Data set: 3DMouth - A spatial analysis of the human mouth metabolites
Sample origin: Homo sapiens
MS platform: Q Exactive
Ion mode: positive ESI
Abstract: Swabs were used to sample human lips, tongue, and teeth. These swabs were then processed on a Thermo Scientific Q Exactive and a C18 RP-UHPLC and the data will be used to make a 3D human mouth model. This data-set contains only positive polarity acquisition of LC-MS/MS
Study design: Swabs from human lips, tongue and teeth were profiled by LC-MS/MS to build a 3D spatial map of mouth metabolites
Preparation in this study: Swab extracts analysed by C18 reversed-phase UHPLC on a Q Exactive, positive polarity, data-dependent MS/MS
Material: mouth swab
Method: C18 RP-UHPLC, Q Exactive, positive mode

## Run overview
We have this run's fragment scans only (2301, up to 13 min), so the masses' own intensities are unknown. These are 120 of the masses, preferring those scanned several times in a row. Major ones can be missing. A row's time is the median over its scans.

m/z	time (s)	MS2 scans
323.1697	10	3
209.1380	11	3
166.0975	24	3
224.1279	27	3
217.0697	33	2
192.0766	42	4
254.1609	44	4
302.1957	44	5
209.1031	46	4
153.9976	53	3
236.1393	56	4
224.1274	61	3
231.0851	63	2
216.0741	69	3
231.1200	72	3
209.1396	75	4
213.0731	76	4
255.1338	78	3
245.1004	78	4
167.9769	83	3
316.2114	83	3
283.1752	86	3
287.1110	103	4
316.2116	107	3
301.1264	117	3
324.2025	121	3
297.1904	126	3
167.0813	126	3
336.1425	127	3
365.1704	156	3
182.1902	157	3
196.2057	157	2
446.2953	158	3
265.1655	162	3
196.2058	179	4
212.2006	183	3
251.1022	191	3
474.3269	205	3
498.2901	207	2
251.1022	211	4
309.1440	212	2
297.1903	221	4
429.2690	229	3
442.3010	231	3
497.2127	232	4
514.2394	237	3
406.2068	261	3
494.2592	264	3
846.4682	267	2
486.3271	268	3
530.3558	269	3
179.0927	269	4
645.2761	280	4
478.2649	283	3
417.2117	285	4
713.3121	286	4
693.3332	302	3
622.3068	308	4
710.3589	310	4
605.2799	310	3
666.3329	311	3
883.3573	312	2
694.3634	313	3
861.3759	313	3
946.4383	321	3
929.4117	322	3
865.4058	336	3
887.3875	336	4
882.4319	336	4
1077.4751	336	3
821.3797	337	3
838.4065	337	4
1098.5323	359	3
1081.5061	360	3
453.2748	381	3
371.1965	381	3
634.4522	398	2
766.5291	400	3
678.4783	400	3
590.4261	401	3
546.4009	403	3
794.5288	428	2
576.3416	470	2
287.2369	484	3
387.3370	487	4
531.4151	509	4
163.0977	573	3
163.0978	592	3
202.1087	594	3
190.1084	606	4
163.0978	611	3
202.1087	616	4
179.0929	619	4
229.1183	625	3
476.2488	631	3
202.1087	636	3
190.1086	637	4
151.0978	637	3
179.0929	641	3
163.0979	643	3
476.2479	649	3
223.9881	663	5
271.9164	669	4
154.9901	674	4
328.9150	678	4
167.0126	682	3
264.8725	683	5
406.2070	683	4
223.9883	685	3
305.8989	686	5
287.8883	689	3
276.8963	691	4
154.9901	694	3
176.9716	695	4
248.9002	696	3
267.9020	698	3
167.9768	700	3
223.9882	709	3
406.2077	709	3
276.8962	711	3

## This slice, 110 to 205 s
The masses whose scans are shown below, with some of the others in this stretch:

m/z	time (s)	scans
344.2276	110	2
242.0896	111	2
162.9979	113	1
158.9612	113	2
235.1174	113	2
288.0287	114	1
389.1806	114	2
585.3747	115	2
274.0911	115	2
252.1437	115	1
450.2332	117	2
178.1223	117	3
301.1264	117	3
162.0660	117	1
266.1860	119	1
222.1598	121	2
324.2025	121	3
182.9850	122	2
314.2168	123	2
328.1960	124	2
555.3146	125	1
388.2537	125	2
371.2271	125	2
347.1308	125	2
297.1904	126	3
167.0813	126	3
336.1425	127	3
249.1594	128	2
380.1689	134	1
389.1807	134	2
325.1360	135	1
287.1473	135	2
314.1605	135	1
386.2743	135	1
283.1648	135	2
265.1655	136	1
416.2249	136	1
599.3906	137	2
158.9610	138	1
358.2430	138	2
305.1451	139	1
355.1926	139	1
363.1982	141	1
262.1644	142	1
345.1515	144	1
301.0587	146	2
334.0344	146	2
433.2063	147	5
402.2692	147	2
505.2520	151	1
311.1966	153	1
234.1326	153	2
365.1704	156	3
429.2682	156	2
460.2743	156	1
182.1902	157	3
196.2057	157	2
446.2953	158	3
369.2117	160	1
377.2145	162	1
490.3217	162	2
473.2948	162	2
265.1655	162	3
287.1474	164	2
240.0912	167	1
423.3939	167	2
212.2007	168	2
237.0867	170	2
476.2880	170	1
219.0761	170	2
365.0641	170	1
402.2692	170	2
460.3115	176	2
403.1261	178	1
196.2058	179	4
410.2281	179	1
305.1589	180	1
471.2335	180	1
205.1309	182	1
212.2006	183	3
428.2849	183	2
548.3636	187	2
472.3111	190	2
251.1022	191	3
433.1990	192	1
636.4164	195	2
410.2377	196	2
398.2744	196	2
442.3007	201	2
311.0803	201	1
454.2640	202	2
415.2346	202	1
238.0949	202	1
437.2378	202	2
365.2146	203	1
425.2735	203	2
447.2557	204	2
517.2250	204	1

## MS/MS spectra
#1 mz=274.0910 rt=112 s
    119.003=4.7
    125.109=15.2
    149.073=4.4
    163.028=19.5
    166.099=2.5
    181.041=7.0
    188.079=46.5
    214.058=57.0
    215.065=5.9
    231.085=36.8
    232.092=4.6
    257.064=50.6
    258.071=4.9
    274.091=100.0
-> Best ion formula, uncertain: C10H13N5NaO3+. Confidence 0.59.
Peaks:
  214.058: C9H9N3NaO2+
  274.091: C10H13N5NaO3+ precursor

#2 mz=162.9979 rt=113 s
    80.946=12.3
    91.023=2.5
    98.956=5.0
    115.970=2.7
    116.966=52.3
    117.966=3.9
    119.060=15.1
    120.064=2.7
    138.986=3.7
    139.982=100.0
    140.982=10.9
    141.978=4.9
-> Reads as inorganic or metal-containing ion. Confidence 0.80.

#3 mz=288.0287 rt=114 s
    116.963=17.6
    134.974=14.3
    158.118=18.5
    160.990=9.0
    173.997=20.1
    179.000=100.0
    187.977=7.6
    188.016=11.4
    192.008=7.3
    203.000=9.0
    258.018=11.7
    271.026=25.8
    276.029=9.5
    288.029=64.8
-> Reads as iron adduct ion (FeC10H16O6+). Confidence 0.79.

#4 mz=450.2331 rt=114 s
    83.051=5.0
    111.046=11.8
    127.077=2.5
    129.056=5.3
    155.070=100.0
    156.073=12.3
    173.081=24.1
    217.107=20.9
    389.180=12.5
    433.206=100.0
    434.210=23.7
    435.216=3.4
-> Likely 1,4,7,14,17,20-hexaoxacyclohexacosane-8,13,21,26-tetrone, O=C1CCCCC(=O)OCCOCCOC(=O)CCCCC(=O)OCCOCCO1 (C20H32O10, [M+NH4]+). Confidence 0.74. Likely class: Carboxylic acids and derivatives.
Chance of each structure for C20H32O10 [M+NH4]+:
  1,4,7,14,17,20-hexaoxacyclohexacosane-8,13,21,26-tetrone, O=C1CCCCC(=O)OCCOCCOC(=O)CCCCC(=O)OCCOCCO1 (74%)
  other (26%)
Peaks:
  173.081: C8H13O4+
  217.107: C10H17O5+
  433.206: C20H33O10+

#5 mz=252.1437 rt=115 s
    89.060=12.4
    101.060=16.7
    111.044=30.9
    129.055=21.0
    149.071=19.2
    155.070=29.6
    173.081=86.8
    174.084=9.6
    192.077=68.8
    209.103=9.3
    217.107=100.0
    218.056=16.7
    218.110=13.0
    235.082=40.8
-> Tentatively 6-[2-(2-hydroxyethoxy)ethoxy]-6-oxohexanoic acid, O=C(O)CCCCC(=O)OCCOCCO or a related isomer (C10H18O6, [M+NH4]+). Confidence 0.52.
Chance of each structure for C10H18O6 [M+NH4]+:
  6-[2-(2-hydroxyethoxy)ethoxy]-6-oxohexanoic acid, O=C(O)CCCCC(=O)OCCOCCO (41%)
  bis(2-hydroxyethyl) hexanedioate, O=C(CCCCC(=O)OCCO)OCCO (22%)
  bis(2-hydroxyethyl) 3-methylpentanedioate, CC(CC(=O)OCCO)CC(=O)OCCO (4%)
  other (33%)
Peaks:
  89.060: C4H9O2+
  101.060: C5H9O2+
  111.044: C6H7O2+
  129.055: C6H9O3+
  173.081: C8H13O4+
  209.103: C8H17O6+
  217.107: C10H17O5+

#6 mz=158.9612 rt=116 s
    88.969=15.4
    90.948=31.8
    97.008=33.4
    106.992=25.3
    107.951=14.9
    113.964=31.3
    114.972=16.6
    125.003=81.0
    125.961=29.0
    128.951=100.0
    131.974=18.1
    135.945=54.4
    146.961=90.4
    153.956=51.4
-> Reads as inorganic or metal-containing ion. Confidence 0.80.

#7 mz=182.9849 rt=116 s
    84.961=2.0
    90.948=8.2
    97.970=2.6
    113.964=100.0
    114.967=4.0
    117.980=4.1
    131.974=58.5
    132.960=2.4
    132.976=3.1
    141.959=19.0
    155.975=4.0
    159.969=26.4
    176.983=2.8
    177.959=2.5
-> Reads as inorganic or metal-containing ion. Confidence 0.80.

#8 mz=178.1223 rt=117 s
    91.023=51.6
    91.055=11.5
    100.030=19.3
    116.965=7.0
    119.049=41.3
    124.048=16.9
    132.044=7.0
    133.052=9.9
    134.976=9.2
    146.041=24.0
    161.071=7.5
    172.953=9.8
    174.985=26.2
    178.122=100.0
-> Ion formula C11H16NO+; adduct and structure open. A better scan would help confirm this.

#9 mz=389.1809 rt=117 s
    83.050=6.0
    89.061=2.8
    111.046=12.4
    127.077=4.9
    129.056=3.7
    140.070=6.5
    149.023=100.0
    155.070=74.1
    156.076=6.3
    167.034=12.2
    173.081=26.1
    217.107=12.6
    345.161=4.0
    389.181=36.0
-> Tentatively 1,4,7,14,17-pentaoxacyclotricosane-8,13,18,23-tetrone, O=C1CCCCC(=O)OCCOC(=O)CCCCC(=O)OCCOCCO1 (C18H28O9, [M+H]+). Confidence 0.64.
Chance of each structure for C18H28O9 [M+H]+:
  1,4,7,14,17-pentaoxacyclotricosane-8,13,18,23-tetrone, O=C1CCCCC(=O)OCCOC(=O)CCCCC(=O)OCCOCCO1 (64%)
  other (36%)
Peaks:
  149.023: C8H5O3+
  167.034: C8H7O4+
  173.081: C8H13O4+
  217.107: C10H17O5+
  389.181: C18H29O9+ precursor

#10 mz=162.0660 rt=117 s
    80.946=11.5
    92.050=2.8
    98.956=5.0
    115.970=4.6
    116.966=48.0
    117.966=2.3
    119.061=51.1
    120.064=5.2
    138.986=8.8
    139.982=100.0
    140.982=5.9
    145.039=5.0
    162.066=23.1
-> Likely formula C8H7N3O ([M+H]+, ion C8H8N3O+). Some main peaks are unassigned, so the spectrum may be mixed.

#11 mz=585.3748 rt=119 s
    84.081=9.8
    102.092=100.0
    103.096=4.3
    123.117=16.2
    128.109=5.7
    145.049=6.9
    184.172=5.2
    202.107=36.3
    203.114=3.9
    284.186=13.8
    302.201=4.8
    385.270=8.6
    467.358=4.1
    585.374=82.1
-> Best ion formula, uncertain: C30H53N2O9+. Confidence 0.69.
Chance of each structure for C30H52N2O9 [M+H]+:
  CC1(C)CC(OC(=O)CCC(=O)OC2CC(C)(C)N(CCOC(=O)CCC(=O)O)C(C)(C)C2)CC(C)(C)N1CCO (in silico) (10%)
  other (90%)
Peaks:
  84.081: C5H10N+
  102.092: C5H12NO+
  123.117: C9H15+
  145.049: C6H9O4+
  202.107: C9H16NO4+
  284.186: C15H26NO4+
  385.270: C20H37N2O5+
  585.374: C30H53N2O9+ precursor

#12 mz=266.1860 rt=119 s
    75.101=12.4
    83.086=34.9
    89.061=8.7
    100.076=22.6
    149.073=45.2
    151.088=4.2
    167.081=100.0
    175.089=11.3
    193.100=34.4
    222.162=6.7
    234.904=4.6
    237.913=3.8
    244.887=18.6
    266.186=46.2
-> Best ion formula, uncertain: C14H24N3O2+. Another ion of the same compound would help confirm this. Confidence 0.67.
Peaks:
  83.086: C6H11+
  100.076: C5H10NO+
  151.088: C8H11N2O+
  167.081: C8H11N2O2+
  266.186: C14H24N3O2+ precursor

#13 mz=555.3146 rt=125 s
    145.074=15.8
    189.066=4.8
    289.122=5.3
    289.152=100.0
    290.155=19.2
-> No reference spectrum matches. Tentative formulas, best first: C28H44N4NaO6+ 0.08.

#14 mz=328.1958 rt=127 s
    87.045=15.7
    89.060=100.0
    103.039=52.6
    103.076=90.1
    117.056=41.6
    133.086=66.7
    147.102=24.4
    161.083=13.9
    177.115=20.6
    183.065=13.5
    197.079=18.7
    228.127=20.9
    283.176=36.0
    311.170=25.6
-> Best ion formula, uncertain: C13H30NO8+. Confidence 0.81.
Peaks:
  89.060: C4H9O2+
  103.039: C4H7O3+
  103.076: C5H11O2+
  147.102: C7H15O3+
  161.083: C10H11NO+•
  177.115: C11H15NO+•
  283.176: C12H27O7+
  311.170: C13H27O8+

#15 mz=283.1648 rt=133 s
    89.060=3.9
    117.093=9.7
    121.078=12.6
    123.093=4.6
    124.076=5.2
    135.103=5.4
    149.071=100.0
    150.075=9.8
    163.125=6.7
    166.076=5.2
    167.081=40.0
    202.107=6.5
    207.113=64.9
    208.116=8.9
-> Likely formula C14H22N2O4 ([M+H]+, ion C14H23N2O4+). A better scan would help confirm this. Confidence 0.90.
Peaks:
  124.076: C7H10NO+
  149.071: C8H9N2O+
  167.081: C8H11N2O2+
  202.107: C9H16NO4+
  207.113: C11H15N2O2+

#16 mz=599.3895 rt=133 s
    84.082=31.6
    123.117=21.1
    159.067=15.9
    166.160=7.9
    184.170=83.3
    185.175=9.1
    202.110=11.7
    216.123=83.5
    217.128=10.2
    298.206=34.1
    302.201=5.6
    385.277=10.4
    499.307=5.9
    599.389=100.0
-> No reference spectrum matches. No confident formula. Fragments with one fitting formula: 166.160 C11H20N+, 123.117 C9H15+.

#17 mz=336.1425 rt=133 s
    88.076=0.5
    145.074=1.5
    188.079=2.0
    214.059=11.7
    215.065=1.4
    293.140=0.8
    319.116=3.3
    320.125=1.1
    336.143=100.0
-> Likely formula C16H19N5O2 ([M+Na]+, ion C16H19N5NaO2+). Confidence 0.87.
Peaks:
  88.076: C4H10NO+
  145.074: C7H10N2Na+
  188.079: C8H11N3NaO+
  214.059: C9H9N3NaO2+
  319.116: C16H16N4NaO2+
  336.143: C16H19N5NaO2+ precursor

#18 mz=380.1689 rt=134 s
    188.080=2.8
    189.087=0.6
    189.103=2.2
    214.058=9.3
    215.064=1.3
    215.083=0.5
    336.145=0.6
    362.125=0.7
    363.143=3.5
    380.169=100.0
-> Likely formula C18H23N5O3 ([M+Na]+, ion C18H23N5NaO3+). Another ion of the same compound would help confirm this. Confidence 0.76.
Peaks:
  188.080: C8H11N3NaO+
  189.103: C11H13N2O+
  214.058: C9H9N3NaO2+
  336.145: C16H19N5NaO2+
  363.143: C18H20N4NaO3+
  380.169: C18H23N5NaO3+ precursor

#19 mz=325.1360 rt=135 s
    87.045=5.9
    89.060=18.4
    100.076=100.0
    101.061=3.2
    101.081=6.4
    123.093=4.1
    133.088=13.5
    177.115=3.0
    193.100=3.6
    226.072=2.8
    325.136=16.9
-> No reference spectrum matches. No confident formula. Fragments with one fitting formula: 100.076 C5H10NO+, 89.060 C4H9O2+. Commonly read as 89.060 (polyethylene glycol unit), though other structures fit.

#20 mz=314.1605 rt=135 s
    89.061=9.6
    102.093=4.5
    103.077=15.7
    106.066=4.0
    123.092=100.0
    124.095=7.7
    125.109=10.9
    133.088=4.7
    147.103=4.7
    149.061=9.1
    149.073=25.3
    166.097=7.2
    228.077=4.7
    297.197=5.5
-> Likely formula C16H19N5O2 ([M+H]+, ion C16H20N5O2+). Another ion of the same compound would help confirm this. Confidence 0.83.
Peaks:
  106.066: C7H8N+
  123.092: C7H11N2+
  149.061: C9H9O2+
  166.097: C8H12N3O+
  228.077: C12H10N3O2+

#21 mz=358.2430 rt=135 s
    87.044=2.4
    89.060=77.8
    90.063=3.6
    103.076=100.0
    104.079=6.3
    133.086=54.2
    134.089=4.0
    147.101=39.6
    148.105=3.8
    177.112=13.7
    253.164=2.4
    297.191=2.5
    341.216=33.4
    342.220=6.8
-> Likely COCCOCCOCCOCCOCCOCCOCCO (C15H32O8, [M+NH4]+). Confidence 0.76.
Chance of each structure for C15H32O8 [M+NH4]+:
  COCCOCCOCCOCCOCCOCCOCCO (76%)
  other (24%)
Peaks:
  89.060: C4H9O2+
  103.076: C5H11O2+ (piece *CCOCCOC)
  147.101: C7H15O3+ (piece *CCOCCOCCOC)
  177.112: C8H17O4+

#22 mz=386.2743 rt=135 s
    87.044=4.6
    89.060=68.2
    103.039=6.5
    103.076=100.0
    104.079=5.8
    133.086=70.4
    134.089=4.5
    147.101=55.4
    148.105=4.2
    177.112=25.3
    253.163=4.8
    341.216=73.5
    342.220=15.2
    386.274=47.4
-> Best ion formula, uncertain: C17H40NO8+. Confidence 0.59.
Peaks:
  87.044: C4H7O2+
  89.060: C4H9O2+
  103.039: C4H7O3+
  103.076: C5H11O2+
  147.101: C7H15O3+
  177.112: C8H17O4+
  386.274: C17H40NO8+ precursor

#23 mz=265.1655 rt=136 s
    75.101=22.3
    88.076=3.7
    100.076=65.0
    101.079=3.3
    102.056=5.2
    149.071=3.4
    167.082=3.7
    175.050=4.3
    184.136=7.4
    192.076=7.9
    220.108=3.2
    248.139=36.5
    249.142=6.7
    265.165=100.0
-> Likely formula C13H20N4O2 ([M+H]+, ion C13H21N4O2+). Confidence 0.72. Likely class: Benzene and substituted derivatives.
Peaks:
  88.076: C4H10NO+
  100.076: C5H10NO+
  149.071: C8H9N2O+
  167.082: C8H11N2O2+
  192.076: C9H10N3O2+
  220.108: C11H14N3O2+
  248.139: C13H18N3O2+
  265.165: C13H21N4O2+ precursor

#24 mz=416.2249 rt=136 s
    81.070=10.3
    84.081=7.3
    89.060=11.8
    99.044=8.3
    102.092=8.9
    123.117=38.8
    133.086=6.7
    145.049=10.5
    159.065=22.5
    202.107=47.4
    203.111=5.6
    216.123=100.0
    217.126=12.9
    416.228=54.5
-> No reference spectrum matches. No confident formula. Fragments with one fitting formula: 123.117 C9H15+, 102.092 C5H12NO+, 99.044 C5H7O2+, 89.060 C4H9O2+, 84.081 C5H10N+, 81.070 C6H9+.

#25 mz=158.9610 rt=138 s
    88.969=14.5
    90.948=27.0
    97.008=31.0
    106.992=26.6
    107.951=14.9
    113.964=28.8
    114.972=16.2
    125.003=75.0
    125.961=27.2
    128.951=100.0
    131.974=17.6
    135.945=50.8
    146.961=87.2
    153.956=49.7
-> Reads as inorganic or metal-containing ion. Confidence 0.80.

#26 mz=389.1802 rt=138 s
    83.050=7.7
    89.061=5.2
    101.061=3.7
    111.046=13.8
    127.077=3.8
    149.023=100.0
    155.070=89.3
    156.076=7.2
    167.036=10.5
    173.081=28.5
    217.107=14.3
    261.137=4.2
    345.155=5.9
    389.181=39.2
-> Tentatively 1,4,7,14,17-pentaoxacyclotricosane-8,13,18,23-tetrone, O=C1CCCCC(=O)OCCOC(=O)CCCCC(=O)OCCOCCO1 (C18H28O9, [M+H]+). Confidence 0.64.
Chance of each structure for C18H28O9 [M+H]+:
  1,4,7,14,17-pentaoxacyclotricosane-8,13,18,23-tetrone, O=C1CCCCC(=O)OCCOC(=O)CCCCC(=O)OCCOCCO1 (64%)
  other (36%)
Peaks:
  83.050: C5H7O+
  149.023: C8H5O3+
  173.081: C8H13O4+
  217.107: C10H17O5+
  345.155: C16H25O8+
  389.181: C18H29O9+ precursor

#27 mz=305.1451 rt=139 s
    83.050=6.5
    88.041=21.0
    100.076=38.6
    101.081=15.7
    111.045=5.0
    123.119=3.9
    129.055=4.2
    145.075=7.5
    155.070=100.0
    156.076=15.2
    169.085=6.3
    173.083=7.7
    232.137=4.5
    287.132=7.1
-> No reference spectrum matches. Tentative formulas, best first: C11H21N4O6+ 0.13. Fragments with one fitting formula: 100.076 C5H10NO+.

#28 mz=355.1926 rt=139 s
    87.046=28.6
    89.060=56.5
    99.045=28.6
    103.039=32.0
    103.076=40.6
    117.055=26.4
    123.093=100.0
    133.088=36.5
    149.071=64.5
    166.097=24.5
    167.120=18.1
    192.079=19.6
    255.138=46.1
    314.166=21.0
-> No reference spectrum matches. No confident formula. Fragments with one fitting formula: 166.097 C8H12N3O+, 117.055 C5H9O3+, 103.076 C5H11O2+, 103.039 C4H7O3+, 99.045 C5H7O2+, 89.060 C4H9O2+. Commonly read as 89.060 (polyethylene glycol unit), though other structures fit.

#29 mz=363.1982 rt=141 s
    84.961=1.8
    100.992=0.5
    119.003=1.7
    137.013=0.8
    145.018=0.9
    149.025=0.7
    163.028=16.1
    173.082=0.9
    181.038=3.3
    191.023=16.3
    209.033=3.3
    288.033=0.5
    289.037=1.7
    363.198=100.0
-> Appears at about the same time as scan 21, and the two masses fit one molecule, C15H32O8, as [M+NH4]+ there and [M+Na]+ here. That would make the ion C15H32NaO8+.

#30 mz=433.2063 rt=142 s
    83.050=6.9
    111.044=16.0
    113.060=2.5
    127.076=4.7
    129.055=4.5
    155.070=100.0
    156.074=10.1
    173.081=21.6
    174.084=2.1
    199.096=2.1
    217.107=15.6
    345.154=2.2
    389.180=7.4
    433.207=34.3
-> Tentatively 1,4,7,14,17,20-hexaoxacyclohexacosane-8,13,21,26-tetrone, O=C1CCCCC(=O)OCCOCCOC(=O)CCCCC(=O)OCCOCCO1 (C20H32O10, [M+H]+). Confidence 0.67.
Chance of each structure for C20H32O10 [M+H]+:
  1,4,7,14,17,20-hexaoxacyclohexacosane-8,13,21,26-tetrone, O=C1CCCCC(=O)OCCOCCOC(=O)CCCCC(=O)OCCOCCO1 (67%)
  other (33%)
Peaks:
  83.050: C5H7O+
  111.044: C6H7O2+
  127.076: C7H11O2+
  129.055: C6H9O3+
  173.081: C8H13O4+
  217.107: C10H17O5+
  389.180: C18H29O9+
  433.207: C20H33O10+ precursor

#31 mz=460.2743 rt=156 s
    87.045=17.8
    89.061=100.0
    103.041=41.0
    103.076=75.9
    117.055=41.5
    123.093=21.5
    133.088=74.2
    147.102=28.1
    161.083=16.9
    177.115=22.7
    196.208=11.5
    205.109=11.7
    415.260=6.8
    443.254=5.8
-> Best ion formula, uncertain: C19H42NO11+. Another ion of the same compound would help confirm this.

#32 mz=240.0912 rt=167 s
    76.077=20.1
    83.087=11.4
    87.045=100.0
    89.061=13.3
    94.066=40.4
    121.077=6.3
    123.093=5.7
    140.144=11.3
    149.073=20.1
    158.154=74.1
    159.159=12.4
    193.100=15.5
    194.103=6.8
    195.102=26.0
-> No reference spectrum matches. No confident formula. Fragments with one fitting formula: 94.066 C6H8N+, 87.045 C4H7O2+.

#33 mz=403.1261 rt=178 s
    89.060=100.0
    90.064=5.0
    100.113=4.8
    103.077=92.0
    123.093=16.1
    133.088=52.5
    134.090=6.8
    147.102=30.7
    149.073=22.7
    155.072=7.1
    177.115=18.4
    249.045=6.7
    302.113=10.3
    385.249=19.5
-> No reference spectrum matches. No confident formula. Fragments with one fitting formula: 147.102 C7H15O3+, 89.060 C4H9O2+. Commonly read as 89.060 (polyethylene glycol unit), though other structures fit.

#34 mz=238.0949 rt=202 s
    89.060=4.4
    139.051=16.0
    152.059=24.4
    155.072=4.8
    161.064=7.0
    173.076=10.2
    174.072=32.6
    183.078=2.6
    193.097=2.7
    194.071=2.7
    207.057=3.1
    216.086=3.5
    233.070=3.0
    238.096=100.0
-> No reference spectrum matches. No confident formula. Fragments with one fitting formula: 89.060 C4H9O2+.

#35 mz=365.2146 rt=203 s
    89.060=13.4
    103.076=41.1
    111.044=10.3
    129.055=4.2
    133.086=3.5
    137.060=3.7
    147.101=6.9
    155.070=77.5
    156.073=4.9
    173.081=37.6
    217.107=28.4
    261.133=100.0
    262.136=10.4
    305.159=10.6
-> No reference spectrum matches. No confident formula. Fragments with one fitting formula: 111.044 C6H7O2+, 103.076 C5H11O2+, 89.060 C4H9O2+.

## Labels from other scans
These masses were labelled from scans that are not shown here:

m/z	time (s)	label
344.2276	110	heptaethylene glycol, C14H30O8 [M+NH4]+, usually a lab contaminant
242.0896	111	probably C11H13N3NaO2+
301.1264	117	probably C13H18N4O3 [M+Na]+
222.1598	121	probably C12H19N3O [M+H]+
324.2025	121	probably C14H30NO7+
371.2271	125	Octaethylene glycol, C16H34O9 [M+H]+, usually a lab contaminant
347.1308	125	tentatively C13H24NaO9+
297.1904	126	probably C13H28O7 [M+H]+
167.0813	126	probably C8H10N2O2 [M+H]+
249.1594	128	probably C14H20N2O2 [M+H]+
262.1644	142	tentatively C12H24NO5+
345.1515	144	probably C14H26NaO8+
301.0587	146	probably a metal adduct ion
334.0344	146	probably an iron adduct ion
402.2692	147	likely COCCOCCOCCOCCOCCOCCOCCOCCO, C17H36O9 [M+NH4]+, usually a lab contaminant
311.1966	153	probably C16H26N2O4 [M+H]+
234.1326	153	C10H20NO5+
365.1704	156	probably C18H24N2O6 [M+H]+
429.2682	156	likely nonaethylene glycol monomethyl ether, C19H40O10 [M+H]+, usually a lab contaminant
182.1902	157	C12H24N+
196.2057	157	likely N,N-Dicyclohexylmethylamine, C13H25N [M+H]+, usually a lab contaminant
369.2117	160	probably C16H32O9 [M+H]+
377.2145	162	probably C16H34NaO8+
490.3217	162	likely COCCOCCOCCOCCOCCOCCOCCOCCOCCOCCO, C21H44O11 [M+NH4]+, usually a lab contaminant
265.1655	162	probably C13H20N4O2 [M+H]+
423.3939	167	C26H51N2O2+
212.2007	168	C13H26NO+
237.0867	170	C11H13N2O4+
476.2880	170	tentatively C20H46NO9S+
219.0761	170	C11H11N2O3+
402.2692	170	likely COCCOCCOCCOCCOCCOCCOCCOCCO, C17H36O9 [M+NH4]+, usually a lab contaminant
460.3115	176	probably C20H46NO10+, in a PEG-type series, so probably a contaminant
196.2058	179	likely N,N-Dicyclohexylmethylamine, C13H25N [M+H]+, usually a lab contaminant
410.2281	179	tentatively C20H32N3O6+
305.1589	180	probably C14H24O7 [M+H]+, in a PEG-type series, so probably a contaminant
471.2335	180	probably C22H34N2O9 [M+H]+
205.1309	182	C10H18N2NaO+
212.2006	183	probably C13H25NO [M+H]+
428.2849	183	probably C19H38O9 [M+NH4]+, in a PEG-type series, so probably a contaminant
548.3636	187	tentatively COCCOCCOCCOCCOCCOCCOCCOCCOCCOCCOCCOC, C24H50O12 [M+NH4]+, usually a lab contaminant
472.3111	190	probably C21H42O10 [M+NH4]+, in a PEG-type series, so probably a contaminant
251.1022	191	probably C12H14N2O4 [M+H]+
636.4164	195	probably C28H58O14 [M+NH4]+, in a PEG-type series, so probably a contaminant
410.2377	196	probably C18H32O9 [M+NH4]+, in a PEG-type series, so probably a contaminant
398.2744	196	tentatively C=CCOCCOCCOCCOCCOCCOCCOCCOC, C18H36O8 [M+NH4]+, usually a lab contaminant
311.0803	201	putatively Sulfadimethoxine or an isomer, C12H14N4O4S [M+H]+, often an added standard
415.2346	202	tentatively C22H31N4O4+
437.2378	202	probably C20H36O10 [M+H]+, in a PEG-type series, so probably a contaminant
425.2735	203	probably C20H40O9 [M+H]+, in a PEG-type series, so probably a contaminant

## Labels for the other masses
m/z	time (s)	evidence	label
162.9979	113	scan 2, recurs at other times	probably an inorganic or metal-containing ion (perhaps background, or a peak's tail)
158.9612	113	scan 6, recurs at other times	probably an inorganic or metal-containing ion (perhaps background, or a peak's tail)
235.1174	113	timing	probably [M+H]+ of the molecule that gives 252.1437 (C10H18O6), usually a lab contaminant
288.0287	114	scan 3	probably an iron adduct ion
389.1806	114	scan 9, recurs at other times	tentatively 1,4,7,14,17-pentaoxacyclotricosane-8,13,18,23-tetrone, C18H28O9 [M+H]+, usually a lab contaminant (perhaps background, or a peak's tail)
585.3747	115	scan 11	tentatively C30H53N2O9+
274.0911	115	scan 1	tentatively C10H13N5NaO3+
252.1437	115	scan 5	tentatively 6-[2-(2-hydroxyethoxy)ethoxy]-6-oxohexanoic acid or an isomer, C10H18O6 [M+NH4]+, usually a lab contaminant
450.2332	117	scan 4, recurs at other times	likely 1,4,7,14,17,20-hexaoxacyclohexacosane-8,13,21,26-tetrone, C20H32O10 [M+NH4]+, usually a lab contaminant (perhaps background, or a peak's tail)
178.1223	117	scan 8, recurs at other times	probably C11H16NO+ (perhaps background, or a peak's tail)
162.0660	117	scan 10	probably C8H7N3O [M+H]+ (the spectrum may be mixed)
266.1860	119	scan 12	tentatively C14H24N3O2+
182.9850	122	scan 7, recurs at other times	probably an inorganic or metal-containing ion (perhaps background, or a peak's tail)
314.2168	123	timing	probably [M+NH4]+ of the molecule that gives 297.1904 (C13H28O7)
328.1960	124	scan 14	tentatively C13H30NO8+
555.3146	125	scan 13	unknown
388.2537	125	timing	probably [M+NH4]+ of the molecule that gives 371.2271 (Octaethylene glycol), usually a lab contaminant
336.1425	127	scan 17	probably C16H19N5O2 [M+Na]+
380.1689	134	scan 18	probably C18H23N5O3 [M+Na]+
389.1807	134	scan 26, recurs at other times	tentatively 1,4,7,14,17-pentaoxacyclotricosane-8,13,18,23-tetrone, C18H28O9 [M+H]+, usually a lab contaminant (perhaps background, or a peak's tail)
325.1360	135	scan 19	unknown
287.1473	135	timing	probably [M+Na]+ of the molecule that gives 265.1655 (C13H20N4O2)
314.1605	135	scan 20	probably C16H19N5O2 [M+H]+
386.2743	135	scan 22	tentatively C17H40NO8+, in a PEG-type series, so probably a contaminant
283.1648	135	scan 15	probably C14H22N2O4 [M+H]+
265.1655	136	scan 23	probably C13H20N4O2 [M+H]+
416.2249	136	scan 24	unknown
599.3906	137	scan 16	unknown
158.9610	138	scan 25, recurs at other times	probably an inorganic or metal-containing ion (perhaps background, or a peak's tail)
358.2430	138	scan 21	likely COCCOCCOCCOCCOCCOCCOCCO, C15H32O8 [M+NH4]+, usually a lab contaminant
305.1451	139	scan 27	unknown
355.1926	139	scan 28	unknown
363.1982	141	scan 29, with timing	probably [M+Na]+ of the molecule that gives 358.2430 (likely COCCOCCOCCOCCOCCOCCOCCO), usually a lab contaminant
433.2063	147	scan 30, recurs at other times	tentatively 1,4,7,14,17,20-hexaoxacyclohexacosane-8,13,21,26-tetrone, C20H32O10 [M+H]+, usually a lab contaminant (perhaps background, or a peak's tail)
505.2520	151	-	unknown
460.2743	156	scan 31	tentatively C19H42NO11+
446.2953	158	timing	probably [M+NH4]+ of the molecule that gives 429.2682 (likely nonaethylene glycol monomethyl ether), usually a lab contaminant
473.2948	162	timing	probably [M+H]+ of the molecule that gives 490.3217 (likely COCCOCCOCCOCCOCCOCCOCCOCCOCCOCCO), usually a lab contaminant
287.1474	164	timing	probably [M+Na]+ of the molecule that gives 265.1655 (C13H20N4O2)
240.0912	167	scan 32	unknown
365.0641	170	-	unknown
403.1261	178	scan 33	unknown
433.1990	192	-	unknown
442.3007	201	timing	probably [M+NH4]+ of the molecule that gives 425.2735 (C20H40O9), in a PEG-type series, so probably a contaminant
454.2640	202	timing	probably [M+NH4]+ of the molecule that gives 437.2378 (C20H36O10), in a PEG-type series, so probably a contaminant
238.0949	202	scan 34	unknown
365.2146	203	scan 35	unknown
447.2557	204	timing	probably [M+Na]+ of the molecule that gives 425.2735 (C20H40O9), in a PEG-type series, so probably a contaminant
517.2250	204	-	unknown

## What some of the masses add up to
- At 115 s, 2 masses probably come from one molecule, tentatively 6-[2-(2-hydroxyethoxy)ethoxy]-6-oxohexanoic acid or an isomer (C10H18O6), usually a lab contaminant: 252.1437 [M+NH4]+ and 235.1174 [M+H]+.
- At 125 s, 2 masses probably come from one molecule, Octaethylene glycol (C16H34O9), usually a lab contaminant: 371.2271 [M+H]+ and 388.2537 [M+NH4]+.
- At 126 s, 2 masses probably come from one molecule, C13H28O7: 297.1904 [M+H]+ and 314.2168 [M+NH4]+.
- At 136 s, 2 masses probably come from one molecule, C13H20N4O2: 265.1655 [M+H]+ and 287.1473 [M+Na]+.
- At 138 s, 2 masses probably come from one molecule, likely COCCOCCOCCOCCOCCOCCOCCO (C15H32O8), usually a lab contaminant: 358.2430 [M+NH4]+ and 363.1982 [M+Na]+.
- At 156 s, 2 masses probably come from one molecule, likely nonaethylene glycol monomethyl ether (C19H40O10), usually a lab contaminant: 429.2682 [M+H]+ and 446.2953 [M+NH4]+.
- At 162 s, 2 masses probably come from one molecule, likely COCCOCCOCCOCCOCCOCCOCCOCCOCCOCCO (C21H44O11), usually a lab contaminant: 490.3217 [M+NH4]+ and 473.2948 [M+H]+.
- At 162 s, 2 masses probably come from one molecule, C13H20N4O2: 265.1655 [M+H]+ and 287.1474 [M+Na]+.
- At 202 s, 2 masses probably come from one molecule, C20H36O10, in a PEG-type series, so probably a contaminant: 437.2378 [M+H]+ and 454.2640 [M+NH4]+.
- At 203 s, 3 masses probably come from one molecule, C20H40O9, in a PEG-type series, so probably a contaminant: 425.2735 [M+H]+, 447.2557 [M+Na]+ and 442.3007 [M+NH4]+.